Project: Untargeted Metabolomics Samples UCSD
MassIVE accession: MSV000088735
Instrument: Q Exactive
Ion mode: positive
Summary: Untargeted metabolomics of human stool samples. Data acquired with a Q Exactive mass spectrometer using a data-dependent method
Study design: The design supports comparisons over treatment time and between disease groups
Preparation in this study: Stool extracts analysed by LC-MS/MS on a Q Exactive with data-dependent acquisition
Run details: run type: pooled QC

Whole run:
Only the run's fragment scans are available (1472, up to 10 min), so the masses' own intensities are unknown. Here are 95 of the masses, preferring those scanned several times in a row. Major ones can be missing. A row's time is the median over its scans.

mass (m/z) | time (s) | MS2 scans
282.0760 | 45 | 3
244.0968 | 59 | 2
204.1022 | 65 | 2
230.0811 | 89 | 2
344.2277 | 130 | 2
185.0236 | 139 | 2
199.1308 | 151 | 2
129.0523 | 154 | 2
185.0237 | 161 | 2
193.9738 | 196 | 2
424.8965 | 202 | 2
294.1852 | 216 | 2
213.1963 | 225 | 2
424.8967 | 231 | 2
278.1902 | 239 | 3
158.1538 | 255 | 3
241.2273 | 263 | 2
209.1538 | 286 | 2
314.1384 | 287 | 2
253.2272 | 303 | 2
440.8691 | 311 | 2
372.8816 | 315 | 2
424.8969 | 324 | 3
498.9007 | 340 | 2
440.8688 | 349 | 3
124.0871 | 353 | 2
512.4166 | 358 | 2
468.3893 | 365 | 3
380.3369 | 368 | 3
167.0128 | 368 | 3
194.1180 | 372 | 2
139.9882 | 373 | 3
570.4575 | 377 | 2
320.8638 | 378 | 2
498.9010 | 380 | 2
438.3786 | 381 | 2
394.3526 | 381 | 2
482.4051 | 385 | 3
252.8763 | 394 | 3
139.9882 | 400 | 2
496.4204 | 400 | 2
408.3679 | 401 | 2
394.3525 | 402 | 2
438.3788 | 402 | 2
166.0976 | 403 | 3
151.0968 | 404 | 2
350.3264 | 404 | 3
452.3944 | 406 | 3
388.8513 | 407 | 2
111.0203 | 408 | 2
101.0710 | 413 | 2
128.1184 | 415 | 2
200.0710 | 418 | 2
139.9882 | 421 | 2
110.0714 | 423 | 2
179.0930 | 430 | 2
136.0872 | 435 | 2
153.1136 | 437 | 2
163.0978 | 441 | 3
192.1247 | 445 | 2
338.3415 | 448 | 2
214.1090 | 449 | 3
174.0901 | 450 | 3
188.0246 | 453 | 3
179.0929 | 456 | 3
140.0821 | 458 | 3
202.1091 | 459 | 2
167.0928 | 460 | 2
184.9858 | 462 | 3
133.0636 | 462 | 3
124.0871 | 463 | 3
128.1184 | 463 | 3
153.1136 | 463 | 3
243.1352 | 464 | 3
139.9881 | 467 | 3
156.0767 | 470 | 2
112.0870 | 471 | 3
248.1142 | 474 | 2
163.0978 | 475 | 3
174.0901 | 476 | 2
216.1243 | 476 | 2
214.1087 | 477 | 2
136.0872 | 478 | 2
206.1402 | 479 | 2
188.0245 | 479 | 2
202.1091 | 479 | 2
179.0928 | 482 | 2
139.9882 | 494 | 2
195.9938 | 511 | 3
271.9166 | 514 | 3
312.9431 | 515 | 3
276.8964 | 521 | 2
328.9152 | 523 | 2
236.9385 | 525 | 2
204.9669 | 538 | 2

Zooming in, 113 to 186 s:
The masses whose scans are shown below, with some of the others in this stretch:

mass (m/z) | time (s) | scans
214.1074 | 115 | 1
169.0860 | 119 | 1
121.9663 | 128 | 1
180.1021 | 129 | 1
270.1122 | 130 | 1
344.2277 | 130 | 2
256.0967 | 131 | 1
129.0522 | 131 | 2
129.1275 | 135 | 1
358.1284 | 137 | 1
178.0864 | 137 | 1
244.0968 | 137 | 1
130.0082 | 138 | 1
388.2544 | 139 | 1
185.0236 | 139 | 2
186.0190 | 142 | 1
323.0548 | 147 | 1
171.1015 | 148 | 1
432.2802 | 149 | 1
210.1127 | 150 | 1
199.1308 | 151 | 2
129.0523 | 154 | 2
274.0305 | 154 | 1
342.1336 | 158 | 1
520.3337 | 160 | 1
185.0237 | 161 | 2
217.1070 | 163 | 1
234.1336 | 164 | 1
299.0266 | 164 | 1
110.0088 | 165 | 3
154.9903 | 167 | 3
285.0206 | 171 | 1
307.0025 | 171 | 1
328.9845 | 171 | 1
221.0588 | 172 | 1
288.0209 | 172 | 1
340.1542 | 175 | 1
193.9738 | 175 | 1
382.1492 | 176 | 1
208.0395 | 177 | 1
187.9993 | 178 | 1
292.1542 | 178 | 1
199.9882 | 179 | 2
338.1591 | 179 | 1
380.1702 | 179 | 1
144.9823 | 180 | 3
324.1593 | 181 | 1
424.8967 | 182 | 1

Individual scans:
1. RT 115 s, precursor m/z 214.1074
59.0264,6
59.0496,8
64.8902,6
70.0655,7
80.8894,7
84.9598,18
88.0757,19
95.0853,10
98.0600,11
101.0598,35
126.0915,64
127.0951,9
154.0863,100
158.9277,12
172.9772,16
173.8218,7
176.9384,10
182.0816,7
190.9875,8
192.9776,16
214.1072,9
C10H16NO4+; most likely C10H15NO4 as [M+H]+. No structure assigned. Confidence 0.89.

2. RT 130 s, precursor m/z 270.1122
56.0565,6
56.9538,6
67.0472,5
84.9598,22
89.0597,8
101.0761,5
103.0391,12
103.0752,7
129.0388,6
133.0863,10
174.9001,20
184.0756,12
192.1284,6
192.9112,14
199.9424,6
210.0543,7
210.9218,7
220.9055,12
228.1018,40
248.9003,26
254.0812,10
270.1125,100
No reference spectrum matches. No formula scored well. Mass differences fit C2H2O to 228.1018.

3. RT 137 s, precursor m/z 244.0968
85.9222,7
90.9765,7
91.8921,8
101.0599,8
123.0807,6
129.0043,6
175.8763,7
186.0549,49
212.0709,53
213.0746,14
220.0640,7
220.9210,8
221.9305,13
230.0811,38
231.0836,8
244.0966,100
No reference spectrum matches. Tentative formulas, best first: C14H14NO3+ 0.89. The first would be C14H13NO3 as [M+H]+. Mass differences fit CH4O to 212.0709.

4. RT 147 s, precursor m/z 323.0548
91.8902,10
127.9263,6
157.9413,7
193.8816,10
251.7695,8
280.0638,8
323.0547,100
Reads as inorganic or metal-containing ion. Confidence 0.65.

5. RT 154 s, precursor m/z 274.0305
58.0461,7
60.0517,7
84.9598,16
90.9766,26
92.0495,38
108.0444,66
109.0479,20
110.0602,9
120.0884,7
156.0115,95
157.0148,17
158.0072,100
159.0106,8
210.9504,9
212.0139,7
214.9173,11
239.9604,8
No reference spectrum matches. No formula scored well.

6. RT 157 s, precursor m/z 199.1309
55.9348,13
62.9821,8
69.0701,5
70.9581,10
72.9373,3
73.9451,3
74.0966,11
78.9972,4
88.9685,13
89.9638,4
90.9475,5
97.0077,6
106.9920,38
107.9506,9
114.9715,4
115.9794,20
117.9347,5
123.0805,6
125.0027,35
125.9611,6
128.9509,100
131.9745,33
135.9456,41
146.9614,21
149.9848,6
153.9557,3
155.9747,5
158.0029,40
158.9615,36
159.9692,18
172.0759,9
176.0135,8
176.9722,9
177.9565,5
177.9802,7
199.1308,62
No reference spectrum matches. No formula scored well.

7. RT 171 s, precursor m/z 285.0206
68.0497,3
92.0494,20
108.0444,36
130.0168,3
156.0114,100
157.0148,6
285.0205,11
Putatively Sulfachloropyridazine (C10H9ClN4O2S, [M+H]+): Nc1ccc(S(=O)(=O)Nc2ccc(Cl)nn2)cc1 Alternative with the same formula: Sulfaclozine (Nc1ccc(S(=O)(=O)Nc2cncc(Cl)n2)cc1). Compound class: Benzenoids / Benzene and substituted derivatives.

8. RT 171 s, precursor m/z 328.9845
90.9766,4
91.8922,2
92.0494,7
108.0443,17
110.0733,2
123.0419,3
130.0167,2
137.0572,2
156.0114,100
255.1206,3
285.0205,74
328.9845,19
Comes out with scan 7, and the two masses fit one molecule, C10H9ClN4O2S, as [M+H]+ there and [M+2Na-H]+ here. Going by this scan only: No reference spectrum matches. No formula scored well.

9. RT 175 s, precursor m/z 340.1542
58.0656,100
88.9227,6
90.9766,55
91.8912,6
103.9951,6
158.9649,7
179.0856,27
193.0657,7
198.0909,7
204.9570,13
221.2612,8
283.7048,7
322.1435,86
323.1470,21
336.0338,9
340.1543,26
Tentative composition C20H22NO4+. Confidence 0.61.

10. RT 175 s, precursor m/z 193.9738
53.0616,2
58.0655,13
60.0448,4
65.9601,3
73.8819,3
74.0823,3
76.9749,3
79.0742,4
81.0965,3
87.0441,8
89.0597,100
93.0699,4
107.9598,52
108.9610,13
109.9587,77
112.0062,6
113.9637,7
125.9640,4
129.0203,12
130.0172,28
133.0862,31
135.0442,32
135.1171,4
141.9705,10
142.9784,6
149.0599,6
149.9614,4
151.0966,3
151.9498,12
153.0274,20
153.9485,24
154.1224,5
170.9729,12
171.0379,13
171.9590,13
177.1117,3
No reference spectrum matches. No formula scored well.

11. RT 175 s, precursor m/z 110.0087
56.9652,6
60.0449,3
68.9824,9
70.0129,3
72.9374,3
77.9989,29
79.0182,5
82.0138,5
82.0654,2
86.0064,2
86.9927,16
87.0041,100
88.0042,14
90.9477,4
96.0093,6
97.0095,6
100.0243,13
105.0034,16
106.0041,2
Probably not a sample metabolite as such: magnesium adduct ion, MgC3H4NO2+. Confidence 0.94.

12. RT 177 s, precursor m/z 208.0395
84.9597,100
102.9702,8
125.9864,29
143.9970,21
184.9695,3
Probably not a sample metabolite as such: calcium adduct ion, CaC7H10N3O2+. Confidence 0.80.

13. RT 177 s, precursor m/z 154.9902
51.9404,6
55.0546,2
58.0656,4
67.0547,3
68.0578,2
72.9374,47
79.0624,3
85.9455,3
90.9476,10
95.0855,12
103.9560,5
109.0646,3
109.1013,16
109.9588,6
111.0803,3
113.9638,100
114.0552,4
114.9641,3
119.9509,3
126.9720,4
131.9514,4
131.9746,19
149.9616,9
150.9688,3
Reads as inorganic or metal-containing ion. Confidence 0.80.

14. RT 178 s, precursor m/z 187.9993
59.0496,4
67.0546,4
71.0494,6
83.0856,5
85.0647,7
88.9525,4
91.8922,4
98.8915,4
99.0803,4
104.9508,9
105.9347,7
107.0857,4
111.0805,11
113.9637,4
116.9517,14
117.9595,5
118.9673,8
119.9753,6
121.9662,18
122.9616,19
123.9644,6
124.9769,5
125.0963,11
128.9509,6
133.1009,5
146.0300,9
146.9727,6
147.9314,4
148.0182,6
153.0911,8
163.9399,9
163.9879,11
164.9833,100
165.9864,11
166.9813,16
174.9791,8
Reads as inorganic or metal-containing ion. Confidence 0.80.

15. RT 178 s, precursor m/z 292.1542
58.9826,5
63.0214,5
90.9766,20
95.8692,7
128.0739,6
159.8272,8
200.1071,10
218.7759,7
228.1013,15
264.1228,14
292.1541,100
Tentative composition C16H22NO4+. A better scan would help confirm this.

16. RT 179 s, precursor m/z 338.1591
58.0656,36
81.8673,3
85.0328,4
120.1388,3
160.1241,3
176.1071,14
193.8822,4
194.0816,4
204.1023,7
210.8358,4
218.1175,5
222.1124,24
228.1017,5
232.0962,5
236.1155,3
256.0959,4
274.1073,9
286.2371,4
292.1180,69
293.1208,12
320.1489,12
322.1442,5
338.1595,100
Tentative composition C17H24NO6+. A better scan would help confirm this. Confidence 0.68.

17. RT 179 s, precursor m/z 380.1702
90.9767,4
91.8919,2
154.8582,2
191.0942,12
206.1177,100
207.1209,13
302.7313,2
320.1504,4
C19H26NO7+; most likely C19H25NO7 as [M+H]+. No structure assigned. Confidence 0.77.

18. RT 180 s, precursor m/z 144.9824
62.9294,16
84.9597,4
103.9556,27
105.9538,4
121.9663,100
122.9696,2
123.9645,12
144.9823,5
Reads as inorganic or metal-containing ion. Confidence 0.80.

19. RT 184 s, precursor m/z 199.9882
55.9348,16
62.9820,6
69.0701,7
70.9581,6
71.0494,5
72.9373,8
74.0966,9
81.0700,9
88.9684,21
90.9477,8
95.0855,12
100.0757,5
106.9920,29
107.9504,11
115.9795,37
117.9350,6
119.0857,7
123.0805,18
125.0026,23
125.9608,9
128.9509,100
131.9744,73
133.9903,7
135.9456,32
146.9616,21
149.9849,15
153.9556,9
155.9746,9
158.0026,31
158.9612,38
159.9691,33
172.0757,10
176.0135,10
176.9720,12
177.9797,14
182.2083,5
Reads as inorganic or metal-containing ion. Confidence 0.80.

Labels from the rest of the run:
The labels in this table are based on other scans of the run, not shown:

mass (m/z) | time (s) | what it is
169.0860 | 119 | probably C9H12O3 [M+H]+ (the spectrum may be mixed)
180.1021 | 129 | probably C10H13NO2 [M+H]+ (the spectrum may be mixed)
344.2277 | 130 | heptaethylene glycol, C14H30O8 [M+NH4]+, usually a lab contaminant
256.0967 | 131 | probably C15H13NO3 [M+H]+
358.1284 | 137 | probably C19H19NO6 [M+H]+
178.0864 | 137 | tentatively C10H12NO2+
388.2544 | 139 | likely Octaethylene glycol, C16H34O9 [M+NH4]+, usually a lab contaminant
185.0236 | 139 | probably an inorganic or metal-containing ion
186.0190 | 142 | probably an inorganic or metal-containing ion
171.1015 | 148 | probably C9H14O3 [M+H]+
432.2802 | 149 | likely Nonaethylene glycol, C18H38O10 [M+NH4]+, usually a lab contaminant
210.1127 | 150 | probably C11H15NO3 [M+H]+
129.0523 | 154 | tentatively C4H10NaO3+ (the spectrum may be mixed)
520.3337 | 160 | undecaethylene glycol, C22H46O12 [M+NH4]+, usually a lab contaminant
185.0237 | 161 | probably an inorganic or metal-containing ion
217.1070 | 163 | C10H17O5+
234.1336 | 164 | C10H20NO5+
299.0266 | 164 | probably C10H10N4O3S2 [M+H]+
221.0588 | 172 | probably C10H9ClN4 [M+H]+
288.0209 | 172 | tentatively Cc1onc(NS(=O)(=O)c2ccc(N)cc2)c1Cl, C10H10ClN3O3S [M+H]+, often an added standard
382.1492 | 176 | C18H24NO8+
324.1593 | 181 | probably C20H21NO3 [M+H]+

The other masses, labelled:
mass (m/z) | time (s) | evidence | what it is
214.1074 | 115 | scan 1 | probably C10H15NO4 [M+H]+
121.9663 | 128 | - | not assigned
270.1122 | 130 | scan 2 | not assigned
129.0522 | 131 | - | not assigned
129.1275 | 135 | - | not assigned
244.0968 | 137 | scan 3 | not assigned
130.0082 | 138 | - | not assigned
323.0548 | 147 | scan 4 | probably an inorganic or metal-containing ion
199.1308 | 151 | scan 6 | not assigned
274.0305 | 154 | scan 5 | not assigned
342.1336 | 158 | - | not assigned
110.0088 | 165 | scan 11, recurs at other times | probably a magnesium adduct ion (perhaps background, or a peak's tail)
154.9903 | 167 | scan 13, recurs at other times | probably an inorganic or metal-containing ion (perhaps background, or a peak's tail)
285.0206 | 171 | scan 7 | putatively Sulfachloropyridazine or an isomer, C10H9ClN4O2S [M+H]+, often an added standard
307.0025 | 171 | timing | probably [M+Na]+ of the molecule that gives 285.0206 (putatively Sulfachloropyridazine or an isomer), often an added standard
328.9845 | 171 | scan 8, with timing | probably [M+2Na-H]+ of the molecule that gives 285.0206 (putatively Sulfachloropyridazine or an isomer), often an added standard
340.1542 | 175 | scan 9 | tentatively C20H22NO4+
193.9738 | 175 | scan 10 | not assigned
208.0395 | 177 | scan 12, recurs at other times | probably a calcium adduct ion (perhaps background, or a peak's tail)
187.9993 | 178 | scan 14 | probably an inorganic or metal-containing ion
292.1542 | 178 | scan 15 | tentatively C16H22NO4+
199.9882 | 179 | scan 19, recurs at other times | probably an inorganic or metal-containing ion (perhaps background, or a peak's tail)
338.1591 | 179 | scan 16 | tentatively C17H24NO6+
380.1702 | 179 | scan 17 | probably C19H25NO7 [M+H]+
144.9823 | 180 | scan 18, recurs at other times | probably an inorganic or metal-containing ion (perhaps background, or a peak's tail)
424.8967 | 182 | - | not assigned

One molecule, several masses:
- At 171 s, 3 masses probably come from one molecule, putatively Sulfachloropyridazine or an isomer (C10H9ClN4O2S), often an added standard: 285.0206 [M+H]+, 307.0025 [M+Na]+ and 328.9845 [M+2Na-H]+.